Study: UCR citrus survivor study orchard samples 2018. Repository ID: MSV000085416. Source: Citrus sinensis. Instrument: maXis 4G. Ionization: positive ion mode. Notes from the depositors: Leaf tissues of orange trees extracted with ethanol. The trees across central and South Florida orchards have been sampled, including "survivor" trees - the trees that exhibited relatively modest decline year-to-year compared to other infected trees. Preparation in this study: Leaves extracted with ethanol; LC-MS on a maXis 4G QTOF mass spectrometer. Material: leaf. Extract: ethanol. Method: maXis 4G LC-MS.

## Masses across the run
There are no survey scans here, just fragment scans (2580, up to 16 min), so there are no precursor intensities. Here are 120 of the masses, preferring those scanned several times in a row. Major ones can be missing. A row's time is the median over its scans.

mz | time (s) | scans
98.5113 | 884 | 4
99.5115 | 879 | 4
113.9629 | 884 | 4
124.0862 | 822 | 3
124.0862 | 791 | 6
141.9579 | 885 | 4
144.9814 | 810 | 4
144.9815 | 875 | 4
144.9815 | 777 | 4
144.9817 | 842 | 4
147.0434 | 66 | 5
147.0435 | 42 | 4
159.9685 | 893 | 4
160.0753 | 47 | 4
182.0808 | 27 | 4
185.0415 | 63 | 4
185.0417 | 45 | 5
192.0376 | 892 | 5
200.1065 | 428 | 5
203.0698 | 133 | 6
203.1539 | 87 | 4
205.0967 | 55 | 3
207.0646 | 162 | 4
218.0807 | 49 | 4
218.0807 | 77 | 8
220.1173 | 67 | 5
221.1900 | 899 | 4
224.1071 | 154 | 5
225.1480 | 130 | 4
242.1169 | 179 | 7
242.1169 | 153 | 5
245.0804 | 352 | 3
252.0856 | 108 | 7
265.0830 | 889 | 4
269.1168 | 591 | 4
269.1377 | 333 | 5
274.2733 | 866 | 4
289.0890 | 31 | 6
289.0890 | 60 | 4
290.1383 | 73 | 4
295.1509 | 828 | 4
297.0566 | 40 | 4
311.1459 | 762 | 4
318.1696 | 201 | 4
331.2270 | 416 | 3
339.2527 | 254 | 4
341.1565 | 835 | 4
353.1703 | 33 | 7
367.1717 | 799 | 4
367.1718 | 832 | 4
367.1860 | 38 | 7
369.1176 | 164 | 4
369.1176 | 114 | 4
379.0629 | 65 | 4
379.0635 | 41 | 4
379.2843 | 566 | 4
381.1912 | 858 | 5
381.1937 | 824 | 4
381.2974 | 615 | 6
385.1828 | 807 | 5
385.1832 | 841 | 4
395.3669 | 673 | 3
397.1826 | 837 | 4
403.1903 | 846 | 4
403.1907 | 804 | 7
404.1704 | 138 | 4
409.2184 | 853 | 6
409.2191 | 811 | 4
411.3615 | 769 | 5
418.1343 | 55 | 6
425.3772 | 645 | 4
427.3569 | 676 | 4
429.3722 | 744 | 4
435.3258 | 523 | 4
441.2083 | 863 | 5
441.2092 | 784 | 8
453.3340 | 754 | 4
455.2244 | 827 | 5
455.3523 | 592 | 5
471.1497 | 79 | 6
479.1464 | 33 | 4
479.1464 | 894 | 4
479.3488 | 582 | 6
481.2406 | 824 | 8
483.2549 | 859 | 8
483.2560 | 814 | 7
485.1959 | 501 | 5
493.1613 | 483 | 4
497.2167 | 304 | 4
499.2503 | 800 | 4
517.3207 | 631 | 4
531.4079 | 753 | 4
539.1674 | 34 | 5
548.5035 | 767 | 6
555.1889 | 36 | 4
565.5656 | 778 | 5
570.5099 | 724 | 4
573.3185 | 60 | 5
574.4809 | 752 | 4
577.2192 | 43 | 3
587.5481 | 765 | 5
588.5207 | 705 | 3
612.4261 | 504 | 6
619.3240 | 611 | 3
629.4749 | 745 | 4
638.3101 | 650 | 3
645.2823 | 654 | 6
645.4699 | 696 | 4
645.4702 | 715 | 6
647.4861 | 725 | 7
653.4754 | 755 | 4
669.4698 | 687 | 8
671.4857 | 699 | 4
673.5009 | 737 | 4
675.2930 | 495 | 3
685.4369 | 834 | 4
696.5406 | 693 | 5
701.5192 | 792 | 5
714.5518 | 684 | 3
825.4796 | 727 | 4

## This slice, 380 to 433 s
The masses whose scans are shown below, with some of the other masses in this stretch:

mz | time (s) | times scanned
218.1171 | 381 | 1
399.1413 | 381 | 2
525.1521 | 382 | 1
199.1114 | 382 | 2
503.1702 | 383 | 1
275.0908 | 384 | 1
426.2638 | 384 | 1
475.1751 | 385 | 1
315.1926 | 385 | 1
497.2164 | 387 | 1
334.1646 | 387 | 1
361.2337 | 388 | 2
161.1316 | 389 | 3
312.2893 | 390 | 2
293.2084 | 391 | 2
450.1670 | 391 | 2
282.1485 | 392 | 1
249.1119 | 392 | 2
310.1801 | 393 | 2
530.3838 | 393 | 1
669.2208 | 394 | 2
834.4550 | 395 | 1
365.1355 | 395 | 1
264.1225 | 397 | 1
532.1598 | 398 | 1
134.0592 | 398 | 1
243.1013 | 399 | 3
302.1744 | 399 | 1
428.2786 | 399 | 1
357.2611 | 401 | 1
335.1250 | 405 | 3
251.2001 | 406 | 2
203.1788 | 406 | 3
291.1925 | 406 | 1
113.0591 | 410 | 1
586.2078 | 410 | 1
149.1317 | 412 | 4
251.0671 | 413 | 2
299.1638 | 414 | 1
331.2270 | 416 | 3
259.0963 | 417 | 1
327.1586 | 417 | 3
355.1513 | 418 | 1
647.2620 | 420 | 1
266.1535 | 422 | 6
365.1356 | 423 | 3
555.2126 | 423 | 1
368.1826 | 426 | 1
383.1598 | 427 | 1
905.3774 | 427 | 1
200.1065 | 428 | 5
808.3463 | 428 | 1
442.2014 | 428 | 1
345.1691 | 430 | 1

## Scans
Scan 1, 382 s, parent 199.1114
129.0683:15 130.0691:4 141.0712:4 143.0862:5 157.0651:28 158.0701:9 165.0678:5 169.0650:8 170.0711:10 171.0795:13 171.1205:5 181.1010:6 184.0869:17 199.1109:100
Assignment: Ion formula C14H15O+; adduct and structure open. A better scan would help confirm this.

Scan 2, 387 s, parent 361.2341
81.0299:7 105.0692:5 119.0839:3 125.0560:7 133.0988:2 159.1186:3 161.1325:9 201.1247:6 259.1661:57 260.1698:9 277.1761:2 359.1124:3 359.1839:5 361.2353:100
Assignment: Low-mass fragments fit 105.0692 C8H9+. Candidate ion formulas, none certain: C20H34NaO4+, score 0.19. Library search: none.

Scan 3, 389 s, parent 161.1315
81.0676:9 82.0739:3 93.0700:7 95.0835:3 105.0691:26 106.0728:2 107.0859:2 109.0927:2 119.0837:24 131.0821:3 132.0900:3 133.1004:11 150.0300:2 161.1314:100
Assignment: Ion formula C12H17+; adduct and structure open. A better scan would help confirm this.

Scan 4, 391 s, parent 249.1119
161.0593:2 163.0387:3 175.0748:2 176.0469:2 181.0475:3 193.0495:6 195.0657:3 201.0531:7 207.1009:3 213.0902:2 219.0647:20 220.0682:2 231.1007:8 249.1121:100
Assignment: Likely formula C14H16O4 ([M+H]+, ion C14H17O4+). Estimated probability 0.97.
Assigned peaks:
- 249.1121 precursor
- 231.1007 C14H15O3+ (loss of H2O)
- 219.0647 C12H11O4+ (loss of C2H6)
- 213.0902 C14H13O2+ (loss of 2 H2O)
- 207.1009 C12H15O3+ (loss of C2H2O)
- 201.0531 C12H9O3+
- 175.0748 C11H11O2+ (loss of C3H6O2)
- 163.0387 C9H7O3+ (loss of C5H10O)
- 161.0593 C10H9O2+ (loss of C4H8O2)
Structure candidates for C14H16O4 [M+H]+, most likely first:
- C=C(C)C1Cc2c(cc(O)c(C(C)=O)c2OC)O1: 35%
- 1-(5-hydroxy-7-methoxy-2,2-dimethylchromen-8-yl)ethanone, COc1cc(O)c2c(c1C(C)=O)OC(C)(C)C=C2: 6%
- something else: 59%

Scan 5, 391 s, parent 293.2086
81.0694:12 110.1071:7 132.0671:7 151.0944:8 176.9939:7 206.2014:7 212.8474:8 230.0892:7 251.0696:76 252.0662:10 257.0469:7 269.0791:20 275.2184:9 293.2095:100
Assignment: Low-mass fragments fit 81.0694 C6H9+. Formula: undetermined. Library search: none.

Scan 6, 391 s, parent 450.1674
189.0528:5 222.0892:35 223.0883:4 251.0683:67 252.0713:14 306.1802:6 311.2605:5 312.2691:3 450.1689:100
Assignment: Candidate ion formulas, none certain: C21H28N3O6S+, score 0.11. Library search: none.

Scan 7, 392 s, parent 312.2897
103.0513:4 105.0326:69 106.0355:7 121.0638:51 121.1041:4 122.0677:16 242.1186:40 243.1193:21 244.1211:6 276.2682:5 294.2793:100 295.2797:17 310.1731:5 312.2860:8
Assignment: Tentative composition C19H38NO2+. A better scan would help confirm this.

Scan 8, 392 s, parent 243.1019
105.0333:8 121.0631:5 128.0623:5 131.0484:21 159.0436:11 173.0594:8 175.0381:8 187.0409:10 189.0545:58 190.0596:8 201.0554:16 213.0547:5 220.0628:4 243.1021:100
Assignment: Precursor loses C3H6 to 201.0554, C5H8 to 175.0381. Candidate ion formulas, none certain: C15H15O3+, score 0.34. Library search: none.

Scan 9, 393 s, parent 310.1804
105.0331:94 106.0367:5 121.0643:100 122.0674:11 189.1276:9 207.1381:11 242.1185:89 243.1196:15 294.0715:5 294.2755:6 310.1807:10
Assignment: Ion formula C20H24NO2+; adduct and structure open. A better scan would help confirm this. Estimated probability 0.96.
Assigned peaks:
- 310.1807 precursor
- 121.0643 C8H9O+
- 105.0331 C7H5O+

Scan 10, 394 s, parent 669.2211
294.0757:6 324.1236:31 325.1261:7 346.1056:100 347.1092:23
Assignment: Ion formula C38H34N2NaO8+; adduct and structure open. Estimated probability 0.94.
Assigned peaks:
- 346.1056 C21H16NO4+
- 324.1236 C22H16N2O+•
- 294.0757 C17H12NO4+

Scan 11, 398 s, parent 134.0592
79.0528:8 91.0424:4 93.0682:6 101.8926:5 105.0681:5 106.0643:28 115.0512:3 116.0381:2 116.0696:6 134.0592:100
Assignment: Likely formula C8H7NO ([M+H]+, ion C8H8NO+). Estimated probability 0.74.
Assigned peaks:
- 134.0592 precursor
- 106.0643 C7H8N+ (loss of CO)
- 79.0528 C6H7+ (loss of C2HNO)
Structure candidates for C8H7NO [M+H]+, most likely first:
- 2-Oxindole, O=C1Cc2ccccc2N1: 10%
- something else: 90%

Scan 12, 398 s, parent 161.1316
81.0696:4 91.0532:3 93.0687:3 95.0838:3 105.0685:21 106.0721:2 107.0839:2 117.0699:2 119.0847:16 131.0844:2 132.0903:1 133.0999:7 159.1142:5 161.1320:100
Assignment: Ion formula C12H17+; adduct and structure open. Estimated probability 1.00.
Assigned peaks:
- 161.1320 precursor
- 133.0999 C10H13+ (loss of C2H4)
- 131.0844 C10H11+ (loss of C2H6)
- 119.0847 C9H11+ (loss of C3H6)
- 117.0699 C9H9+ (loss of C3H8)
- 105.0685 C8H9+ (loss of C4H8)
- 93.0687 C7H9+ (loss of C5H8)
- 91.0532 C7H7+ (loss of C5H10)
- 81.0696 C6H9+ (loss of C6H8)
Structure candidates for C12H18O [M+H-H2O]+, most likely first:
- 1-ethenyl-2-methyl-5-prop-1-en-2-ylcyclohex-2-en-1-ol, C=CC1(O)CC(C(=C)C)CC=C1C: 6%
- CC1(C)C2CC=C(C3(O)CC3)C1C2: 6%
- 3-(6,6-dimethyl-2-bicyclo[3.1.1]hept-2-enyl)prop-2-en-1-ol, CC1(C)C2CC=C(C=CCO)C1C2: 4%
- 4,7-dimethyl-2,3,4,4a,5,6-hexahydronaphthalen-2-ol, CC1=CC2=CC(O)CC(C)C2CC1: 3%
- something else: 81%

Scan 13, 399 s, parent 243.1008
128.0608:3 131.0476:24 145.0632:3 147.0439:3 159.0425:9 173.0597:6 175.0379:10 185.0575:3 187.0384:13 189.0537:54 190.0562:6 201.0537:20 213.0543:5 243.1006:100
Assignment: Ion formula C15H15O3+; adduct and structure open. Estimated probability 1.00.
Assigned peaks:
- 243.1006 precursor
- 213.0543 C13H9O3+ (loss of C2H6)
- 201.0537 C12H9O3+ (loss of C3H6)
- 189.0537 C11H9O3+ (loss of C4H6)
- 187.0384 C11H7O3+ (loss of C4H8)
- 175.0379 C10H7O3+ (loss of C5H8)
- 173.0597 C11H9O2+ (loss of C4H6O)
- 159.0425 C10H7O2+ (loss of C5H8O)
- 147.0439 C9H7O2+ (loss of C6H8O)
- 145.0632 C10H9O+ (loss of C5H6O2)
- 131.0476 C9H7O+

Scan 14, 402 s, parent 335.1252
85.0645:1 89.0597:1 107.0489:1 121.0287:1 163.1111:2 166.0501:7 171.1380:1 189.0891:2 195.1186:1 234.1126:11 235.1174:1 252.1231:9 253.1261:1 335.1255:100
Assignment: Tentative composition C19H20NaO4+. Another ion of the same compound would help confirm this.

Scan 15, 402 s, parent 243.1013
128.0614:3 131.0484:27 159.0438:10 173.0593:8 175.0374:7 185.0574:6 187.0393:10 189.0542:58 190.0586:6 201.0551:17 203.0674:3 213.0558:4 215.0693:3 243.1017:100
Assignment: Likely formula C15H16O4 ([M+H-H2O]+, ion C15H15O3+). A better scan would help confirm this. Estimated probability 0.76.
Assigned peaks:
- 243.1017 precursor
- 215.0693 C13H11O3+ (loss of C2H4)
- 189.0542 C11H9O3+ (loss of C4H6)
- 175.0374 C10H7O3+ (loss of C5H8)
- 173.0593 C11H9O2+ (loss of C4H6O)
- 159.0438 C10H7O2+ (loss of C5H8O)
- 131.0484 C9H7O+
Structure candidates for C15H16O4 [M+H-H2O]+, most likely first:
- Auraptenol, C=C(C)C(O)Cc1c(OC)ccc2ccc(=O)oc12: 13%
- Micromarin F, COc1ccc2ccc(=O)oc2c1CC=C(C)CO: 3%
- something else: 84%

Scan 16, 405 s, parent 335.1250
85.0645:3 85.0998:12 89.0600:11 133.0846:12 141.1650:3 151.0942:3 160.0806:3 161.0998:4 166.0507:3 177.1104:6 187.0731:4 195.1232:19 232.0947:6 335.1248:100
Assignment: Tentative composition C19H20NaO4+. Another ion of the same compound would help confirm this.

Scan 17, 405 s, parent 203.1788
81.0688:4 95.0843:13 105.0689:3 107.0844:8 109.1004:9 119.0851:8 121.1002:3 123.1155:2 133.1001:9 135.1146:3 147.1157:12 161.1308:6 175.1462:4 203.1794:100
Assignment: Ion formula C15H23+; adduct and structure open. Estimated probability 1.00.
Assigned peaks:
- 203.1794 precursor
- 161.1308 C12H17+ (loss of C3H6)
- 147.1157 C11H15+ (loss of C4H8)
- 133.1001 C10H13+ (loss of C5H10)
- 123.1155 C9H15+ (loss of C6H8)
- 121.1002 C9H13+ (loss of C6H10)
- 119.0851 C9H11+ (loss of C6H12)
- 109.1004 C8H13+ (loss of C7H10)
- 107.0844 C8H11+ (loss of C7H12)
- 105.0689 C8H9+ (loss of C7H14)
- 95.0843 C7H11+
- 81.0688 C6H9+

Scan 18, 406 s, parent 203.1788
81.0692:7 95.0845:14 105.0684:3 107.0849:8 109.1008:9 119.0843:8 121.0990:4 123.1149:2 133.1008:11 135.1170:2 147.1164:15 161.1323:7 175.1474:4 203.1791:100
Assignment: Ion formula C15H23+; adduct and structure open. Estimated probability 1.00.
Assigned peaks:
- 203.1791 precursor
- 175.1474 C13H19+ (loss of C2H4)
- 161.1323 C12H17+ (loss of C3H6)
- 147.1164 C11H15+ (loss of C4H8)
- 135.1170 C10H15+ (loss of C5H8)
- 133.1008 C10H13+ (loss of C5H10)
- 119.0843 C9H11+ (loss of C6H12)
- 109.1008 C8H13+ (loss of C7H10)
- 107.0849 C8H11+ (loss of C7H12)
- 105.0684 C8H9+ (loss of C7H14)
- 95.0845 C7H11+
- 81.0692 C6H9+

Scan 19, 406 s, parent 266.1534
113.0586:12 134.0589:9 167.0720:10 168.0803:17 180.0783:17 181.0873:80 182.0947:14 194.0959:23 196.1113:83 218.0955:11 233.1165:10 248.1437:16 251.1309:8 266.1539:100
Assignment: Ion formula C18H20NO+; adduct and structure open. Estimated probability 1.00.
Assigned peaks:
- 266.1539 precursor
- 218.0955 C16H12N+
- 196.1113 C14H14N+ (loss of C4H6O)
- 194.0959 C14H12N+ (loss of C4H8O)
- 182.0947 C13H12N+ (loss of C5H8O)
- 181.0873 C13H11N+•
- 168.0803 C12H10N+ (loss of C6H10O)
- 167.0720 C12H9N+•
- 134.0589 C8H8NO+

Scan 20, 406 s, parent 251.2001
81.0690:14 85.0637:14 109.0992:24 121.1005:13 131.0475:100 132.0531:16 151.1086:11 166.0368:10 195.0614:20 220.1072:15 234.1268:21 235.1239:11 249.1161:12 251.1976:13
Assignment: Tentative composition C16H27O2+. Much of the strong signal is not assigned to this ion.

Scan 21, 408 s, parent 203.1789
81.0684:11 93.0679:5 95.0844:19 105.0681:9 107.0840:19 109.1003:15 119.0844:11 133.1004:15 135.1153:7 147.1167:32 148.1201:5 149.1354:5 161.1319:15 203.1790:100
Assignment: Ion formula C15H23+; adduct and structure open. Estimated probability 1.00.
Assigned peaks:
- 203.1790 precursor
- 161.1319 C12H17+ (loss of C3H6)
- 147.1167 C11H15+ (loss of C4H8)
- 135.1153 C10H15+ (loss of C5H8)
- 133.1004 C10H13+ (loss of C5H10)
- 119.0844 C9H11+ (loss of C6H12)
- 109.1003 C8H13+ (loss of C7H10)
- 107.0840 C8H11+ (loss of C7H12)
- 95.0844 C7H11+

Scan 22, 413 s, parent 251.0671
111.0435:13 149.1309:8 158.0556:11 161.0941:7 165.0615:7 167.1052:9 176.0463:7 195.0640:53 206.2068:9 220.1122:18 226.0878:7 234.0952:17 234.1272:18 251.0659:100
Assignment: Ion formula C14H12NaO3+; adduct and structure open. Another ion of the same compound would help confirm this.

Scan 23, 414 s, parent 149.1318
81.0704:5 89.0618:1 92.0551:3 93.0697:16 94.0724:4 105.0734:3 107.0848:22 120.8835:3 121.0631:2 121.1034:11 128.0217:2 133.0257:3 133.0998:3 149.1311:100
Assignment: Ion formula C11H17+; adduct and structure open. A better scan would help confirm this. Estimated probability 0.98.
Assigned peaks:
- 149.1311 precursor
- 133.0998 C10H13+ (loss of CH4)
- 107.0848 C8H11+ (loss of C3H6)
- 93.0697 C7H9+ (loss of C4H8)
- 81.0704 C6H9+ (loss of C5H8)

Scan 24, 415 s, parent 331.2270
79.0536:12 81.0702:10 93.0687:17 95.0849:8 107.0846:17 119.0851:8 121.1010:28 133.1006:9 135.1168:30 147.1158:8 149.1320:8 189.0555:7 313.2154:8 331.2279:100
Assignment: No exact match. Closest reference: 5-hydroxyviscida-3,14-dien-16-oic acid, CC(=CCCC(C)C1CCC(C)C12CC=C(C)C(O)C2)C(=O)O ([M+H-H2O]+ 303.2319), shifted by +27.9949 (+CO). (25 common, 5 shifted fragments) That gives C21H31O3+. The formula is firmer than the structure.
Assigned peaks:
- 331.2279 precursor
- 313.2154 C21H29O2+ (loss of H2O)
- 149.1320 C11H17+
- 147.1158 C11H15+
- 135.1168 C10H15+
- 133.1006 C10H13+
- 121.1010 C9H13+
- 119.0851 C9H11+
- 107.0846 C8H11+
- 95.0849 C7H11+
- 93.0687 C7H9+
- 81.0702 C6H9+
- 79.0536 C6H7+

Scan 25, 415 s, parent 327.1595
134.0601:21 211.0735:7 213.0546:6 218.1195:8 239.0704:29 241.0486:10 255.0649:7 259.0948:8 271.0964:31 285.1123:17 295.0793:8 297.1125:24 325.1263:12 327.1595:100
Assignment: Precursor loses C3H6 to 285.1123, C4H8 to 271.0964. Formula: undetermined. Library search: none.

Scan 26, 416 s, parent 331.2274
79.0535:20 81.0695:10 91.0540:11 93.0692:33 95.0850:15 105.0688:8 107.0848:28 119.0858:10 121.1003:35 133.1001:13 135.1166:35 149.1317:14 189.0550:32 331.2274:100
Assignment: Level 3: related to the [M+H]+ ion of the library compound, C=CCCC=CC#CCCCCCCCCC1C(=O)OC(C)C1O, with -H2 (-2.0157 Da). 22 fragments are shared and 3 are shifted. That gives C21H30O3 ([M+H]+). The link is tentative.
Assigned peaks:
- 331.2274 precursor
- 149.1317 C11H17+
- 135.1166 C10H15+
- 133.1001 C10H13+
- 121.1003 C9H13+
- 119.0858 C9H11+
- 107.0848 C8H11+
- 105.0688 C8H9+
- 95.0850 C7H11+
- 93.0692 C7H9+
- 91.0540 C7H7+
- 81.0695 C6H9+
- 79.0535 C6H7+

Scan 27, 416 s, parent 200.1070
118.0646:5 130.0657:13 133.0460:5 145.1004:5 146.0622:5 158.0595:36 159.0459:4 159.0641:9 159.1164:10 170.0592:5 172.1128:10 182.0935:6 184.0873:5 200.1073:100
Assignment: Ion formula C13H14NO+; adduct and structure open.

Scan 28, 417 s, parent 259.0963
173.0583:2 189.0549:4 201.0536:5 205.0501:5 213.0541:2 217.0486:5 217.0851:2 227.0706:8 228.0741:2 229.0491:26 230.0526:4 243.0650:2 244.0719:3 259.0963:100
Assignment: Likely formula C15H14O4 ([M+H]+, ion C15H15O4+). Estimated probability 0.91.
Assigned peaks:
- 259.0963 precursor
- 244.0719 C14H12O4+•
- 243.0650 C14H11O4+ (loss of CH4)
- 229.0491 C13H9O4+ (loss of C2H6)
- 217.0851 C13H13O3+ (loss of C2H2O)
- 217.0486 C12H9O4+ (loss of C3H6)
- 213.0541 C13H9O3+ (loss of C2H6O)
- 201.0536 C12H9O3+ (loss of C3H6O)
- 173.0583 C11H9O2+ (loss of C4H6O2)
Structure candidates for C15H14O4 [M+H]+, most likely first:
- Xanthoxyletin, COc1c2c(cc3oc(=O)ccc13)OC(C)(C)C=C2: 24%
- 5-Methoxyseselin, COc1cc2c(c3oc(=O)ccc13)C=CC(C)(C)O2: 7%
- something else: 69%

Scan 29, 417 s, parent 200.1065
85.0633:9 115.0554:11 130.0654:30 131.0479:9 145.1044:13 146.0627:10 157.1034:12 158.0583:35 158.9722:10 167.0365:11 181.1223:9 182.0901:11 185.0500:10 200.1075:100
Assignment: Precursor loses C3H6 to 158.0583. Formula: undetermined. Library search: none.

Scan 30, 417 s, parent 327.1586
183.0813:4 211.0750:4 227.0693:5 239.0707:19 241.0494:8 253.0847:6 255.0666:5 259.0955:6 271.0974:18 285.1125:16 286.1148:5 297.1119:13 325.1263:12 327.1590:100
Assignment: Ion formula C20H23O4+; adduct and structure open. A better scan would help confirm this.

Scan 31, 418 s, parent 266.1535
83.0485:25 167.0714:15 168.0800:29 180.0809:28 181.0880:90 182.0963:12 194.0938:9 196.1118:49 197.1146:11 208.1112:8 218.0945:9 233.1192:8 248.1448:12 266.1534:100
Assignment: Ion formula C18H20NO+; adduct and structure open. Estimated probability 1.00.
Assigned peaks:
- 266.1534 precursor
- 218.0945 C16H12N+
- 208.1112 C15H14N+ (loss of C3H6O)
- 196.1118 C14H14N+ (loss of C4H6O)
- 182.0963 C13H12N+ (loss of C5H8O)
- 181.0880 C13H11N+•
- 168.0800 C12H10N+ (loss of C6H10O)
- 167.0714 C12H9N+•
- 83.0485 C5H7O+

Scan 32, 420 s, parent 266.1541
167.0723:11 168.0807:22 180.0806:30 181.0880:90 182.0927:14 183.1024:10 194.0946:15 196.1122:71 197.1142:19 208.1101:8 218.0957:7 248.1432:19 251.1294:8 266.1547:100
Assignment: Precursor loses H2O to 248.1432. Low-mass fragments fit 168.0807 C12H10N+. Formula: undetermined. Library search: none.

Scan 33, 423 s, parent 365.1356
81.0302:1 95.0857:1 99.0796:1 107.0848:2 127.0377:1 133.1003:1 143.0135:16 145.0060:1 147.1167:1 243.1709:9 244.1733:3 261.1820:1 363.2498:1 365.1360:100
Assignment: Ion formula C20H22NaO5+; adduct and structure open. Another ion of the same compound would help confirm this.

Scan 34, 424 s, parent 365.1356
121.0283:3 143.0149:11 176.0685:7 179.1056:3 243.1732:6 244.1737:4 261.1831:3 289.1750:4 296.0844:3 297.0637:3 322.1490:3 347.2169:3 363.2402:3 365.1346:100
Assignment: Ion formula C20H22NaO5+; adduct and structure open. Another ion of the same compound would help confirm this.

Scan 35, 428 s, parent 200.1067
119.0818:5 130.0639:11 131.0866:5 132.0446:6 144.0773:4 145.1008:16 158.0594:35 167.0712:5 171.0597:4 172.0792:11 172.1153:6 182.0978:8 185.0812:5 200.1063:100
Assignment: Ion formula C13H14NO+; adduct and structure open. A better scan would help confirm this. Estimated probability 0.96.
Assigned peaks:
- 200.1063 precursor
- 167.0712 C12H9N+•
- 158.0594 C10H8NO+ (loss of C3H6)
- 145.1008 C11H13+ (loss of C2HNO)
- 132.0446 C8H6NO+ (loss of C5H8)
- 130.0639 C9H8N+ (loss of C4H6O)
Structure candidates for C13H13NO [M+H]+, most likely first:
- 1,2,3,4-Tetrahydro-acridin-9-ol, Oc1c2c(nc3ccccc13)CCCC2: 7%
- 3-(3'-Methyl-2'-butenylidene)-2-indolinone, CC(C)=CC=C1C(=O)Nc2ccccc21: 4%
- 2-(3-methylbut-2-enylidene)-1H-indol-3-one, CC(C)=CC=C1Nc2ccccc2C1=O: 3%
- something else: 86%

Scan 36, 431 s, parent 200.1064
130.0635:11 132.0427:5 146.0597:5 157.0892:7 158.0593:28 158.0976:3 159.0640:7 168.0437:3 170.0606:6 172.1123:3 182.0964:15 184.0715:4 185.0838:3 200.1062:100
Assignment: Likely formula C13H13NO ([M+H]+, ion C13H14NO+). A better scan would help confirm this. Estimated probability 0.75.
Assigned peaks:
- 200.1062 precursor
- 182.0964 C13H12N+ (loss of H2O)
- 158.0593 C10H8NO+ (loss of C3H6)
- 146.0597 C9H8NO+ (loss of C4H6)
- 130.0635 C9H8N+ (loss of C4H6O)
Structure candidates for C13H13NO [M+H]+, most likely first:
- 1,2,3,4-Tetrahydro-acridin-9-ol, Oc1c2c(nc3ccccc13)CCCC2: 8%
- 3-(3'-Methyl-2'-butenylidene)-2-indolinone, CC(C)=CC=C1C(=O)Nc2ccccc21: 7%
- 2-(3-methylbut-2-enylidene)-1H-indol-3-one, CC(C)=CC=C1Nc2ccccc2C1=O: 4%
- something else: 81%

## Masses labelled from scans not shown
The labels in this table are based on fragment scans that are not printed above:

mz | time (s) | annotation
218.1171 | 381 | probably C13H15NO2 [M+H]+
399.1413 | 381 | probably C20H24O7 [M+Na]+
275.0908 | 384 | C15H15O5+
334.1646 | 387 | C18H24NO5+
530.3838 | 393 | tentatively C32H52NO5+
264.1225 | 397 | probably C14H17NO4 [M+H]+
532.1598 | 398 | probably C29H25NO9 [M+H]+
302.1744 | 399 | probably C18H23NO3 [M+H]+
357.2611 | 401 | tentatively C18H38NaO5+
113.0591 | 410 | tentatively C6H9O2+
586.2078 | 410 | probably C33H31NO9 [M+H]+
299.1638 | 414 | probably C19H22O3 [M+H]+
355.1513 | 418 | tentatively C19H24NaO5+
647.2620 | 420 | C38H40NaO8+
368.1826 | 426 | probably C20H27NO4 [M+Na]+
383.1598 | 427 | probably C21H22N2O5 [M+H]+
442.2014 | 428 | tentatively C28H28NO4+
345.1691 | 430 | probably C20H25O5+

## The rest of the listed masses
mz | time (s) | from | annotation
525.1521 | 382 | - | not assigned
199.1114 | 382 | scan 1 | probably C14H15O+
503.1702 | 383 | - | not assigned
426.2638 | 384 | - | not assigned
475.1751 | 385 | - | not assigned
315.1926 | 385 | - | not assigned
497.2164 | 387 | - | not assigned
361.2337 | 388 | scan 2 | not assigned
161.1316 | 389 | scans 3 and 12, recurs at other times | probably C12H17+ (perhaps background, or a peak's tail)
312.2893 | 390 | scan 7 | tentatively C19H38NO2+
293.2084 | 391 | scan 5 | not assigned
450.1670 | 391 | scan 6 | not assigned
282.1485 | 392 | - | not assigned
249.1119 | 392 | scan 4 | probably C14H16O4 [M+H]+
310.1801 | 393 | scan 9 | probably C20H24NO2+
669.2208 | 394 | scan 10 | C38H34N2NaO8+
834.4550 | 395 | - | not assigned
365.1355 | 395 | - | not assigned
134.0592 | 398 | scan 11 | probably C8H7NO [M+H]+
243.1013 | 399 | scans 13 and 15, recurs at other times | probably C15H16O4 [M+H-H2O]+ (perhaps background, or a peak's tail)
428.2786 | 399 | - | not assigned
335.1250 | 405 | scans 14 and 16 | tentatively C19H20NaO4+
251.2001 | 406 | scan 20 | tentatively C16H27O2+ (the spectrum may be mixed)
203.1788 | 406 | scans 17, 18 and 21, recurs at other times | C15H23+ (perhaps background, or a peak's tail)
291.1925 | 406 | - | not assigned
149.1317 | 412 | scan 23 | probably C11H17+
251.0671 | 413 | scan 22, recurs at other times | probably C14H12NaO3+ (perhaps background, or a peak's tail)
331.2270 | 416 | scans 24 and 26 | probably C21H30O3 [M+H]+
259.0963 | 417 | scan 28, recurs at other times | probably C15H14O4 [M+H]+ (perhaps background, or a peak's tail)
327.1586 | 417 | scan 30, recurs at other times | probably C20H23O4+ (perhaps background, or a peak's tail)
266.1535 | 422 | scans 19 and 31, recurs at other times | C18H20NO+ (perhaps background, or a peak's tail)
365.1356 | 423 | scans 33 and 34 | probably C20H22NaO5+
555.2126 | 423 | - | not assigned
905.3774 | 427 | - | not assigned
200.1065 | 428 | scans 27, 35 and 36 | probably C13H13NO [M+H]+
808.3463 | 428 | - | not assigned